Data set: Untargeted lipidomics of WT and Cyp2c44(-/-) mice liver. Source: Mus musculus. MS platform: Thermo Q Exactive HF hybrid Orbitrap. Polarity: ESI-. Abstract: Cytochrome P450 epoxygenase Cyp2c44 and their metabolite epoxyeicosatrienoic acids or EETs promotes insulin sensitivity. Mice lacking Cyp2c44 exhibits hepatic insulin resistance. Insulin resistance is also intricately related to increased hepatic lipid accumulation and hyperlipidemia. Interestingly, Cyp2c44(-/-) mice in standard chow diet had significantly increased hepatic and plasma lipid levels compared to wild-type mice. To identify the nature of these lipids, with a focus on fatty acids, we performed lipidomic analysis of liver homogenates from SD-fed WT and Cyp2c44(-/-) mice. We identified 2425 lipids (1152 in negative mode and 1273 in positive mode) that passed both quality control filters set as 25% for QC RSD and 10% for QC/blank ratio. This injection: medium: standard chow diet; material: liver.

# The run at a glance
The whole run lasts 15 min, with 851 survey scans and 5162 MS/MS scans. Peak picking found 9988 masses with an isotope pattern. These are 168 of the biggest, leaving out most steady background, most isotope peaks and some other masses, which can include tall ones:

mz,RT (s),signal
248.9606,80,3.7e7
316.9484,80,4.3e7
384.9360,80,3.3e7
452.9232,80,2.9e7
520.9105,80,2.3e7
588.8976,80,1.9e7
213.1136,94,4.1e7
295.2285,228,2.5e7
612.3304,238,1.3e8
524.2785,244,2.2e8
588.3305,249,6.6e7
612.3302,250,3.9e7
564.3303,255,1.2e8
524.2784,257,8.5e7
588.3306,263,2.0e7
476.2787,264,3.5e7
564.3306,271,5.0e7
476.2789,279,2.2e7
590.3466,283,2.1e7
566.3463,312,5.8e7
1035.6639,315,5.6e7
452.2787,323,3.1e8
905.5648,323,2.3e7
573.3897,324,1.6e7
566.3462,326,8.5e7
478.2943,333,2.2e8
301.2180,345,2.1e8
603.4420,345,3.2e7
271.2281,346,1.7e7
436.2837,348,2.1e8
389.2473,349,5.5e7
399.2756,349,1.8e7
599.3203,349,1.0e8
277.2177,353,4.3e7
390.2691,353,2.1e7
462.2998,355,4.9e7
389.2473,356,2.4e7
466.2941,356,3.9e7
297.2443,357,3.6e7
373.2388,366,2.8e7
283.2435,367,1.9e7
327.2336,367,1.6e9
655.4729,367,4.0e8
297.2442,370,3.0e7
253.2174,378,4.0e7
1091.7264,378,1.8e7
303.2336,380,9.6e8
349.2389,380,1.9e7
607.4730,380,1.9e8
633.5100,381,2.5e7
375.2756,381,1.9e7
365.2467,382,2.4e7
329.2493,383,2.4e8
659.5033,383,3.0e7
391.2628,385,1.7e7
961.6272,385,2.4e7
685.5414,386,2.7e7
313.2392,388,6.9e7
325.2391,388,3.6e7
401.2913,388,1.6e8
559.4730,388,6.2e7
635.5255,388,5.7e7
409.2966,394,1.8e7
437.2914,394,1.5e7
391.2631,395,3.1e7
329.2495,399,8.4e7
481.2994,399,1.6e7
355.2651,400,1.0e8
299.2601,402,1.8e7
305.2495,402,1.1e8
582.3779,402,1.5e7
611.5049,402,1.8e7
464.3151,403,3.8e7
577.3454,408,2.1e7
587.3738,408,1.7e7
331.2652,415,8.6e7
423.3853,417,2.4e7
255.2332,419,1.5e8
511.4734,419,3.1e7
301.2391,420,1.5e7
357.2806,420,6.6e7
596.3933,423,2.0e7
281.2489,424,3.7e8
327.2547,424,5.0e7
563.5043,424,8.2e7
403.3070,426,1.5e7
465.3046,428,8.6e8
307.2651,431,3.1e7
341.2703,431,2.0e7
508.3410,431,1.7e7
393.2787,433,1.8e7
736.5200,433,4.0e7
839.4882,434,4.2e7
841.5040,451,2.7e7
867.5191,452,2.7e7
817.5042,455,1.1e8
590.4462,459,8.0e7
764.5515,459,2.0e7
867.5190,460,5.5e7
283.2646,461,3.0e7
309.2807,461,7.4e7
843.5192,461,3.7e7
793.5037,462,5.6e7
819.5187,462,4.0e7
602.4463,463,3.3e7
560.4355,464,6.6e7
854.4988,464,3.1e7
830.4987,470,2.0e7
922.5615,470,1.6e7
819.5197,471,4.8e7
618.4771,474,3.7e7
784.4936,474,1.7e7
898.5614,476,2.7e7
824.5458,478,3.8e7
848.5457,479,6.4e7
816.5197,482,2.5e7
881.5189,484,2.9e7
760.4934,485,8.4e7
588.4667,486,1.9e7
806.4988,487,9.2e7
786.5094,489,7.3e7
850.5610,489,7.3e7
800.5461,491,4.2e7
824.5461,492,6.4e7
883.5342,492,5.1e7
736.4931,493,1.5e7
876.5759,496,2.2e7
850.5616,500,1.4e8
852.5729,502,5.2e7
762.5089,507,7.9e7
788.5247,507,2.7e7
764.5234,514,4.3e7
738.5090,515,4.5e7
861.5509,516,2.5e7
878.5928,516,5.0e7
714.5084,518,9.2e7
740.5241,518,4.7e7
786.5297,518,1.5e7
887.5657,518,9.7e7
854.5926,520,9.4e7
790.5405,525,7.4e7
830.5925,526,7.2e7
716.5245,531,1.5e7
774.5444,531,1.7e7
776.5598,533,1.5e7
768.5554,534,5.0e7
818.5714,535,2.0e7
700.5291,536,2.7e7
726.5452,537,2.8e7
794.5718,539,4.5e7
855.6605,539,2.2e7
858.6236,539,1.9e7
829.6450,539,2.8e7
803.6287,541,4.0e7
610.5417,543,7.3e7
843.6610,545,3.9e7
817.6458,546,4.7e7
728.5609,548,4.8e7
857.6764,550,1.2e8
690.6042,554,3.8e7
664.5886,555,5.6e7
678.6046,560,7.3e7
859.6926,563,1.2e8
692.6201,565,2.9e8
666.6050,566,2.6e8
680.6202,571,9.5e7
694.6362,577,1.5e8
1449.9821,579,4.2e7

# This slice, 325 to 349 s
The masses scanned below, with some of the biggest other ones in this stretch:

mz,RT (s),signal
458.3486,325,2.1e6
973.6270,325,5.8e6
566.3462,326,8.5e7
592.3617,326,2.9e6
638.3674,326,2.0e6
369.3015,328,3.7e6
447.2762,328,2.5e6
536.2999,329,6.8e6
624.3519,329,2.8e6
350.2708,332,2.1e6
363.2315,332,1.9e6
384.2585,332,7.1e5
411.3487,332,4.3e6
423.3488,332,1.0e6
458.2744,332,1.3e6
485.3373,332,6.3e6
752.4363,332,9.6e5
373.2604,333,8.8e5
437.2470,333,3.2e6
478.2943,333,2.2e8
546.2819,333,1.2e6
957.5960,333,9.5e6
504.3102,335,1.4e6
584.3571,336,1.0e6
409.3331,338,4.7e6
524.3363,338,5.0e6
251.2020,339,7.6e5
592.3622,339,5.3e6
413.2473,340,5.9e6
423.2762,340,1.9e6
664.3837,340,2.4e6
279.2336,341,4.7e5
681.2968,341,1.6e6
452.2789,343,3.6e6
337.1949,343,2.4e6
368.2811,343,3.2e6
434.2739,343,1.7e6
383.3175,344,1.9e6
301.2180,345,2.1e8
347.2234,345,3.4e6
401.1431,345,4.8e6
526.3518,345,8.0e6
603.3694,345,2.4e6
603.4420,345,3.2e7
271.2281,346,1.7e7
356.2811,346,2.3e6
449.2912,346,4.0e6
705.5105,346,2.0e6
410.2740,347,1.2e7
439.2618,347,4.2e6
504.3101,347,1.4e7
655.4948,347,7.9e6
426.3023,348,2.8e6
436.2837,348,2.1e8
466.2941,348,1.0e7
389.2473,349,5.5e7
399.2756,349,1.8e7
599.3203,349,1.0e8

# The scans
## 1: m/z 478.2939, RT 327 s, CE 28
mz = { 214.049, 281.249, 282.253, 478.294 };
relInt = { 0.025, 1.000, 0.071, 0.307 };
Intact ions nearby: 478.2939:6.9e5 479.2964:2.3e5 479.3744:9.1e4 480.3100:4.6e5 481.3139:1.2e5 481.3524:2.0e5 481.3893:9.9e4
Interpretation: LPE 18:1, C23H46NO7P, [M-H]-; lysophosphatidylethanolamine by its class-specific fragments.
Peak formulas, by exact mass:
281.249 = C18H33O2-
478.294 = C23H45NO7P- precursor

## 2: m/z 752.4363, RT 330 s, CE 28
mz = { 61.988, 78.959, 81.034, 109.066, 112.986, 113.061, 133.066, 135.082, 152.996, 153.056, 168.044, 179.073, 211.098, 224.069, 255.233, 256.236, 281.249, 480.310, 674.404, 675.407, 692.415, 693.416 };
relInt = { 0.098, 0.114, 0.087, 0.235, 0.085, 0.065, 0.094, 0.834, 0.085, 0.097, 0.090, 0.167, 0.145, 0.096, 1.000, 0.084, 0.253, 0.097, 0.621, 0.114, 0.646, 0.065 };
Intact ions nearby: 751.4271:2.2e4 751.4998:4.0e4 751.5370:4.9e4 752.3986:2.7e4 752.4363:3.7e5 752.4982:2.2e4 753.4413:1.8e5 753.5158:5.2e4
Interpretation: Ion C36H67NO13P-, likely [M+HCOO]- of C35H66NO11P; structure open. (p = 0.82).
Peak formulas, by exact mass:
78.959 = O3P-
81.034 = C5H5O-
109.066 = C7H9O-
113.061 = C6H9O2-
133.066 = C9H9O-
135.082 = C9H11O-
152.996 = C3H6O5P-
153.056 = C8H9O3-
168.044 = C4H11NO4P-
179.073 = C10H11O3-
211.098 = C11H15O4-
224.069 = C7H15NO5P-
255.233 = C16H31O2-
281.249 = C18H33O2-
480.310 = C23H47NO7P-
674.404 = C34H61NO10P- loss of C2H6O3
692.415 = C34H63NO11P- loss of C2H4O2

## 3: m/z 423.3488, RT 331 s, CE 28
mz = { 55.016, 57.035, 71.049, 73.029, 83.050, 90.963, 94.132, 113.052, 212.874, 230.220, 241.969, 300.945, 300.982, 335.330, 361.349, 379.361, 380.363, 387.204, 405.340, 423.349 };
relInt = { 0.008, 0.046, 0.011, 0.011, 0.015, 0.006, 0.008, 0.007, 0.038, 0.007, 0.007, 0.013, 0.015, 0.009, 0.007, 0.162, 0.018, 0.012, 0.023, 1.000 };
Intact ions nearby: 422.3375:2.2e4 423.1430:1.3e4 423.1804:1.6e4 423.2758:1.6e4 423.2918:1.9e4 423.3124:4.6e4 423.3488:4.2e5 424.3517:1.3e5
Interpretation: Ion formula probably C26H47O4-. Another ion of the same compound would help confirm this.

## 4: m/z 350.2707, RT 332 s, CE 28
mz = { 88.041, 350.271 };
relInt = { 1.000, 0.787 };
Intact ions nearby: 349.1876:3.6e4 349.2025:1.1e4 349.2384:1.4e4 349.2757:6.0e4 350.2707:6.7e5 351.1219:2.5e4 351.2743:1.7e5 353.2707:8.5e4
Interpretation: Probably FA 18:2 amide of alanine, C21H37NO3, as [M-H]-. (p = 0.75).
Peak formulas, by exact mass:
88.041 = C3H6NO2-
350.271 = C21H36NO3- precursor

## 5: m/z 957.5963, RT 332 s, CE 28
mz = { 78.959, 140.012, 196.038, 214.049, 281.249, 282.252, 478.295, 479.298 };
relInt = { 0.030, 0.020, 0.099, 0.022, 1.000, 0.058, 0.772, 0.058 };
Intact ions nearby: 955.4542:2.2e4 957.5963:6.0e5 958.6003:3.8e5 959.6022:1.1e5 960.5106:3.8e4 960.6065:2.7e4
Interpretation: Elutes with scan 1, and together they fit one molecule, C23H46NO7P, as [M-H]- there and [2M-H]- here. That would make the ion C46H91N2O14P2-.
Peak formulas, by exact mass:
196.038 = C5H11NO5P-
281.249 = C18H33O2-
478.295 = C23H45NO7P-

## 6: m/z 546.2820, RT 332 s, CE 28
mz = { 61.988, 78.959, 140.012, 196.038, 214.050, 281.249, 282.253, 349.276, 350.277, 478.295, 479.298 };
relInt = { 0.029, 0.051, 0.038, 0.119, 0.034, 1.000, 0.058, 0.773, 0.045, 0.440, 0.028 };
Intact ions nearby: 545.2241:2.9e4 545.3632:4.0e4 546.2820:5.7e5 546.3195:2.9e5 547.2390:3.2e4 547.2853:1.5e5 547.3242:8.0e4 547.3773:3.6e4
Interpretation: Comes out with scan 1, and the two masses fit one molecule, C23H46NO7P, as [M-H]- there and [M-H+HCOONa]- here. Probably LPE 18:1, C23H46NO7P, as [M-H+HCOONa]-. Another ion of the same compound would help confirm this. (p = 0.76).
Peak formulas, by exact mass:
78.959 = O3P-
281.249 = C18H33O2-
349.276 = C22H37O3-
478.295 = C23H45NO7P- loss of CHNaO2

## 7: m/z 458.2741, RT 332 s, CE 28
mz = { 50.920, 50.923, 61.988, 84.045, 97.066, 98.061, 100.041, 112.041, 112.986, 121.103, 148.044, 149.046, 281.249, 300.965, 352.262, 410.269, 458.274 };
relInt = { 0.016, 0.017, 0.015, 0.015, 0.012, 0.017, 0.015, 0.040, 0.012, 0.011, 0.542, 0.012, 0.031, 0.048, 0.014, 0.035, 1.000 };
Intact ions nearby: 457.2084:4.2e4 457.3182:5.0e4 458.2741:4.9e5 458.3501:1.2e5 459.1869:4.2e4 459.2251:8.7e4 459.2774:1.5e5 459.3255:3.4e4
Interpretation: Ion C27H40NO3S-, likely [M-H]- of C27H41NO3S; structure open. (p = 0.82). Likely class: Carboxylic acids and derivatives.
Peak formulas, by exact mass:
112.041 = C5H6NO2-
148.044 = C5H10NO2S-
281.249 = C18H33O2-
410.269 = C26H36NO3- loss of CH4S
458.274 = C27H40NO3S- precursor

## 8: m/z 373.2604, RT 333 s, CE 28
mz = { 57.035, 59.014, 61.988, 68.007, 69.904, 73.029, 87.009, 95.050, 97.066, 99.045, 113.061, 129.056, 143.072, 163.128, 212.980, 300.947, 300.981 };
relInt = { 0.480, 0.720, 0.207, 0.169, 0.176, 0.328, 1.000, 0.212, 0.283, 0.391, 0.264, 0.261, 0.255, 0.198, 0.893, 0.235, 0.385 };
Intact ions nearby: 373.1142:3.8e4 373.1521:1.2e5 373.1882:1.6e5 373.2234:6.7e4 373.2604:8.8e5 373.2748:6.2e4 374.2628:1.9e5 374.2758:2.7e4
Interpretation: Ion formula probably C20H37O6-. (p = 0.79).
Peak formulas, by exact mass:
57.035 = C3H5O-
59.014 = C2H3O2-
73.029 = C3H5O2-
87.009 = C3H3O3-
95.050 = C6H7O-
97.066 = C6H9O-
99.045 = C5H7O2-
113.061 = C6H9O2-
129.056 = C6H9O3-
143.072 = C7H11O3-

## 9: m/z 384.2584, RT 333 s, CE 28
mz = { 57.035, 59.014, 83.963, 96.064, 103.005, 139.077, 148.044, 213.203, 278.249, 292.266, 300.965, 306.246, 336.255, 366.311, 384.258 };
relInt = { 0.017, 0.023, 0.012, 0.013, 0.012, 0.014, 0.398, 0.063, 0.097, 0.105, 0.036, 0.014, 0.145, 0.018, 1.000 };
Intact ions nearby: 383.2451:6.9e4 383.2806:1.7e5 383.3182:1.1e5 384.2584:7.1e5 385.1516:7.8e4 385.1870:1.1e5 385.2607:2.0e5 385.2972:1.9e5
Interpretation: Tentatively the lipid FA 16:1 amide of methionine (C21H39NO3S, [M-H]-). (p = 0.59).
Peak formulas, by exact mass:
57.035 = C3H5O-
59.014 = C2H3O2-
148.044 = C5H10NO2S-
278.249 = C18H32NO-
292.266 = C19H34NO- loss of C2H4O2S
336.255 = C20H34NO3- loss of CH4S
384.258 = C21H38NO3S- precursor

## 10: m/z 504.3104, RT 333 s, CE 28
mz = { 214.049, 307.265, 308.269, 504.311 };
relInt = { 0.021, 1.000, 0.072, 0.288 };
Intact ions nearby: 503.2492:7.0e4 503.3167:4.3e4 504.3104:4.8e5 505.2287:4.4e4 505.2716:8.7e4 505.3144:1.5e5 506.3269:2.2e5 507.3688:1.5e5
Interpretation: Lipid: LPE 20:2 (C25H48NO7P, [M-H]-).
Peak formulas, by exact mass:
307.265 = C20H35O2-
504.311 = C25H47NO7P- precursor

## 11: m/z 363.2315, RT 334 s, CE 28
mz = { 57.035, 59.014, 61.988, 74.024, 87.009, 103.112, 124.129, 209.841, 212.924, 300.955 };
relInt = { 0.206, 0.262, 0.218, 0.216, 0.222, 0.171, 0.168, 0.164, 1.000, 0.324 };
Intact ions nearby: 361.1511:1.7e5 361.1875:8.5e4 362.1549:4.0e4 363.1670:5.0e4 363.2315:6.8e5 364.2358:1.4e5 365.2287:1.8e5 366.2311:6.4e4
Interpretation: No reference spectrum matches. No formula scored well. Low-mass fragments fit 87.009 C3H3O3-, 74.024 C2H4NO2-, 59.014 C2H3O2-, 57.035 C3H5O-.

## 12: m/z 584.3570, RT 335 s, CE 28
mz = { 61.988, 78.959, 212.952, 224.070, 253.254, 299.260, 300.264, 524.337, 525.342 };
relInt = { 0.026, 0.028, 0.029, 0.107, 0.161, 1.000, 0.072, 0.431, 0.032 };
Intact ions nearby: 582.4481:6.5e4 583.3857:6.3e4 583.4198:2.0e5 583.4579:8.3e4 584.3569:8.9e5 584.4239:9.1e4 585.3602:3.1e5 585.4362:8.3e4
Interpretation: Tentatively the lipid LPC 18:0;O (C26H54NO8P, [M+HCOO]-). (p = 0.83).
Peak formulas, by exact mass:
224.070 = C7H15NO5P-
253.254 = C17H33O-
299.260 = C18H35O3-
524.337 = C25H51NO8P- loss of C2H4O2

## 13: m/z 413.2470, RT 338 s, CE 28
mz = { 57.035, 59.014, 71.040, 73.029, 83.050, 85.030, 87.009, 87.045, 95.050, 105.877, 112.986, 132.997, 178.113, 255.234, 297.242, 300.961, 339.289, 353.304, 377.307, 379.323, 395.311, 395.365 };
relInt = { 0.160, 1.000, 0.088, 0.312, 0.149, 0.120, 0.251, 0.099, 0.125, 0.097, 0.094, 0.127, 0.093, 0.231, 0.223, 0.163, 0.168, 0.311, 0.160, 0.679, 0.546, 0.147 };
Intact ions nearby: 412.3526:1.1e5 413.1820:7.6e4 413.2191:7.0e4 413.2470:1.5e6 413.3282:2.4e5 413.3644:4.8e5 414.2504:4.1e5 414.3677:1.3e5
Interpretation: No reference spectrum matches. No formula scored well. Low-mass fragments fit 87.045 C4H7O2-, 87.009 C3H3O3-, 85.030 C4H5O2-, 59.014 C2H3O2-, 57.035 C3H5O-.

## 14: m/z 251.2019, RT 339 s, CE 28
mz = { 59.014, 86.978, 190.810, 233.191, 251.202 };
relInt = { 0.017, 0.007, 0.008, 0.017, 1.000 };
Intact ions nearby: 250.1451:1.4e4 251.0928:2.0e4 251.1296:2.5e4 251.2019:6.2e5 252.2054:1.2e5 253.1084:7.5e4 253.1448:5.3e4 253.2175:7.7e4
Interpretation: Ion C16H27O2-, likely [M-H]- of C16H28O2; structure open. (p = 0.75).
Peak formulas, by exact mass:
59.014 = C2H3O2-
233.191 = C16H25O- loss of H2O
251.202 = C16H27O2- precursor

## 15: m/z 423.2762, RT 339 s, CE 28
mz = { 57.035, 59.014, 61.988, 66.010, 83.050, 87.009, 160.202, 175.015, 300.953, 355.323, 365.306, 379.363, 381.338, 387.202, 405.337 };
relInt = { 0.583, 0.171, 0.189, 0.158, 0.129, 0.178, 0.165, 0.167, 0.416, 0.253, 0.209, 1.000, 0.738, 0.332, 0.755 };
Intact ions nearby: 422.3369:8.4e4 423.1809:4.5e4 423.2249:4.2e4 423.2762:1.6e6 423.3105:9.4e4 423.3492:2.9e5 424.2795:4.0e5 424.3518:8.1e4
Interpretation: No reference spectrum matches. No formula scored well. Low-mass fragments fit 87.009 C3H3O3-, 59.014 C2H3O2-, 57.035 C3H5O-.

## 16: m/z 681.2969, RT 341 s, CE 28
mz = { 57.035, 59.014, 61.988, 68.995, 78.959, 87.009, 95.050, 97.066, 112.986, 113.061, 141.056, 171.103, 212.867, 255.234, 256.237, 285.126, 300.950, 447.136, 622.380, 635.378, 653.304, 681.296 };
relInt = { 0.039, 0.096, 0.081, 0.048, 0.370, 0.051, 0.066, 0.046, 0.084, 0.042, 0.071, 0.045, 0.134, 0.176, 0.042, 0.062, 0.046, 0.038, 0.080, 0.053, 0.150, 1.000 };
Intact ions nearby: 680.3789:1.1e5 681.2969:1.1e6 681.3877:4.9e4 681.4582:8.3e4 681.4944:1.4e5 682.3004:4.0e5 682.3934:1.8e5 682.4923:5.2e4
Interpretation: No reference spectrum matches. No formula scored well. Losses from the precursor: CO to 653.304. Low-mass fragments fit 113.061 C6H9O2-, 97.066 C6H9O-, 95.050 C6H7O-, 87.009 C3H3O3-, 59.014 C2H3O2-, 57.035 C3H5O-.

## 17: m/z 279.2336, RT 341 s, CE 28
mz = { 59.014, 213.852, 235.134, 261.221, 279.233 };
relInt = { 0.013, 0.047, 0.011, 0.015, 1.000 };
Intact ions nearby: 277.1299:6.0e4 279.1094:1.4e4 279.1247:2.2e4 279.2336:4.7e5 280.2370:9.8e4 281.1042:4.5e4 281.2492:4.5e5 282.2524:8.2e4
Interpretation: Ion formula probably C18H31O2-.

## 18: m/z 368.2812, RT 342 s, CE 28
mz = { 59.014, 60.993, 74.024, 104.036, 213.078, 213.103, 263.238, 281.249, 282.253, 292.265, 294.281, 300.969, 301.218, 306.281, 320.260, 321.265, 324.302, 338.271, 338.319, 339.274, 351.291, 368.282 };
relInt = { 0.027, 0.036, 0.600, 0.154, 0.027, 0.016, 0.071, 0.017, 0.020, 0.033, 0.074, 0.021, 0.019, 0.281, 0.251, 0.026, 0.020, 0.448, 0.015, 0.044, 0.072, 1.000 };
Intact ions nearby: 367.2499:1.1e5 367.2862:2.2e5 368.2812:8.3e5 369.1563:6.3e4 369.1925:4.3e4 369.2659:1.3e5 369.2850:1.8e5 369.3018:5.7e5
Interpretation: Ion C21H38NO4-, likely [M-H]- of C21H39NO4; structure open. (p = 0.96). Likely class: Carboxylic acids and derivatives.
Peak formulas, by exact mass:
59.014 = C2H3O2-
60.993 = CHO3-
74.024 = C2H4NO2-
104.036 = C3H6NO3-
263.238 = C18H31O-
292.265 = C19H34NO- loss of C2H4O3
294.281 = C19H36NO- loss of C2H2O3
306.281 = C20H36NO- loss of CH2O3
320.260 = C20H34NO2- loss of CH4O2
338.271 = C20H36NO3- loss of CH2O
368.282 = C21H38NO4- precursor

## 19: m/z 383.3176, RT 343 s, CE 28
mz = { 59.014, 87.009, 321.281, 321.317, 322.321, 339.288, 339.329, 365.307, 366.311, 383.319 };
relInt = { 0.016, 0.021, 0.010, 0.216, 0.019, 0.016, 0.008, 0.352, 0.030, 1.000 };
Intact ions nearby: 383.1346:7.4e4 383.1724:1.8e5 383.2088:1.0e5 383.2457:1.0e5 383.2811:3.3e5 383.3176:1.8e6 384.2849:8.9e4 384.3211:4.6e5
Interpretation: Ion C23H43O4-, likely [M-H]- of C23H44O4; structure open. (p = 0.97). Likely class: Fatty Acyls.
Peak formulas, by exact mass:
59.014 = C2H3O2-
87.009 = C3H3O3-
321.317 = C22H41O- loss of CH2O3
365.307 = C23H41O3- loss of H2O
383.319 = C23H43O4- precursor

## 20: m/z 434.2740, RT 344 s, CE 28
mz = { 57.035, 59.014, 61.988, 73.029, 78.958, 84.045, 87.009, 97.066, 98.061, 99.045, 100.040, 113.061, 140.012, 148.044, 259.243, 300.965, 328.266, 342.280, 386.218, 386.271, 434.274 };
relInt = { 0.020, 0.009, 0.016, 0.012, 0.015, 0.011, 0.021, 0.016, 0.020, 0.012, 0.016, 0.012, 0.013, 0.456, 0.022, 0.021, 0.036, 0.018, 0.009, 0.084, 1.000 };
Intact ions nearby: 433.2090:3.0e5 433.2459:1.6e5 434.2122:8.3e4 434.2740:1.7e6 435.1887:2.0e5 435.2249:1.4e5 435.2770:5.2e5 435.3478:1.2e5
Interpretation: Ion C25H40NO3S-, likely [M-H]- of C25H41NO3S; structure open. (p = 0.95). Likely class: Carboxylic acids and derivatives.
Peak formulas, by exact mass:
57.035 = C3H5O-
87.009 = C3H3O3-
98.061 = C5H8NO-
148.044 = C5H10NO2S-
259.243 = C19H31-
328.266 = C22H34NO-
386.271 = C24H36NO3- loss of CH4S
434.274 = C25H40NO3S- precursor

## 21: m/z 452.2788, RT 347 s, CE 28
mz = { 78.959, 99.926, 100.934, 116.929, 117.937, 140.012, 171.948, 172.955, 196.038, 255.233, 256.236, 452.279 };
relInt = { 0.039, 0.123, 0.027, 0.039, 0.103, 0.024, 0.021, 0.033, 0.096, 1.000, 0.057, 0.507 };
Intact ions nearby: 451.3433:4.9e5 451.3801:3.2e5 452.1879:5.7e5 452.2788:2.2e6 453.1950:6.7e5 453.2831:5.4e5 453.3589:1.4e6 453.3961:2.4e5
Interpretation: Fragments are those of a lysophosphatidylethanolamine. Mass fits LPE 16:0, C21H44NO7P, as [M-H]-.
Peak formulas, by exact mass:
196.038 = C5H11NO5P-
255.233 = C16H31O2-
452.279 = C21H43NO7P- precursor

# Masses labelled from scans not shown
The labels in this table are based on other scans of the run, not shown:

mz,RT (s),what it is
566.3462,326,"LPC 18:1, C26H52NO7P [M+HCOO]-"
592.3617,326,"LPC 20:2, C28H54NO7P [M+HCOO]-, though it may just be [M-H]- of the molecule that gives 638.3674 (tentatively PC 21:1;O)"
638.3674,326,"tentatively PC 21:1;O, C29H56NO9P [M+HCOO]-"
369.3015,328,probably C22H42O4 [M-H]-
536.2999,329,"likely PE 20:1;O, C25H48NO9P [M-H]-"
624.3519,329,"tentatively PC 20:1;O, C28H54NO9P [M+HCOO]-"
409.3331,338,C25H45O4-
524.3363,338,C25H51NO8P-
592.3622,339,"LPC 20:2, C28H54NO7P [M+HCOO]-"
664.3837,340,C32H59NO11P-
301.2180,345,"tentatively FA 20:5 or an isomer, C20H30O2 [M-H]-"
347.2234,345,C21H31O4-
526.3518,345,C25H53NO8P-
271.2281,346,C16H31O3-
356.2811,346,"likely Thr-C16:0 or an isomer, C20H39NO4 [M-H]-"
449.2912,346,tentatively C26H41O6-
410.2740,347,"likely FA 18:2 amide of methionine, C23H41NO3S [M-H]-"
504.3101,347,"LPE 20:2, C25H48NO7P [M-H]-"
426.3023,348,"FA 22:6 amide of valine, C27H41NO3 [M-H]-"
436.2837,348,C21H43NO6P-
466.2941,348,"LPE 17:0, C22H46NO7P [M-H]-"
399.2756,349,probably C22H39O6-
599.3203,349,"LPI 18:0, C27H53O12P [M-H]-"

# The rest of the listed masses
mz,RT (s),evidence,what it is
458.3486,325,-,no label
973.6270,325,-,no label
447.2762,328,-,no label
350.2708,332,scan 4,"likely FA 18:2 amide of alanine, C21H37NO3 [M-H]-"
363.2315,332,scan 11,no label
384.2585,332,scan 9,"tentatively FA 16:1 amide of methionine, C21H39NO3S [M-H]-"
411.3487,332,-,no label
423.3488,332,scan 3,tentatively C26H47O4-
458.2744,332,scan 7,probably C27H41NO3S [M-H]-
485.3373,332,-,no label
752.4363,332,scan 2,probably C35H66NO11P [M+HCOO]-
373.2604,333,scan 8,tentatively C20H37O6-
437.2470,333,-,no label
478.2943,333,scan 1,"LPE 18:1, C23H46NO7P [M-H]-"
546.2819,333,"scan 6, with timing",probably [M-H+HCOONa]- of the molecule that gives 478.2943 (LPE 18:1)
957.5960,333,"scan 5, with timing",probably [2M-H]- of the molecule that gives 478.2943 (LPE 18:1)
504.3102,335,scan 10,"LPE 20:2, C25H48NO7P [M-H]-"
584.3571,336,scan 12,"tentatively LPC 18:0;O, C26H54NO8P [M+HCOO]-"
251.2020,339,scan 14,probably C16H28O2 [M-H]-
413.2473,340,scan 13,no label
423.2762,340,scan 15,no label
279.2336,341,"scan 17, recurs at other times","tentatively C18H31O2- (perhaps background, or a peak's tail)"
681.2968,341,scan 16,no label
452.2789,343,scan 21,"LPE 16:0, C21H44NO7P [M-H]-"
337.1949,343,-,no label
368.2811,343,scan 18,probably C21H39NO4 [M-H]-
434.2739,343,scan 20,probably C25H41NO3S [M-H]-
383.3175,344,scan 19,probably C23H44O4 [M-H]-
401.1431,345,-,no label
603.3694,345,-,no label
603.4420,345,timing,probably [2M-H]- of the molecule that gives 301.2180 (tentatively FA 20:5 or an isomer)
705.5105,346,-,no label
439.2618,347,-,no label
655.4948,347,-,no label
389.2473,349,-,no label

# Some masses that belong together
- At 333 s, 3 masses probably come from one molecule, LPE 18:1 (C23H46NO7P): 478.2943 [M-H]-, 546.2819 [M-H+HCOONa]- and 957.5960 [2M-H]-.
- At 345 s, 2 masses probably come from one molecule, tentatively FA 20:5 or an isomer (C20H30O2): 301.2180 [M-H]- and 603.4420 [2M-H]-.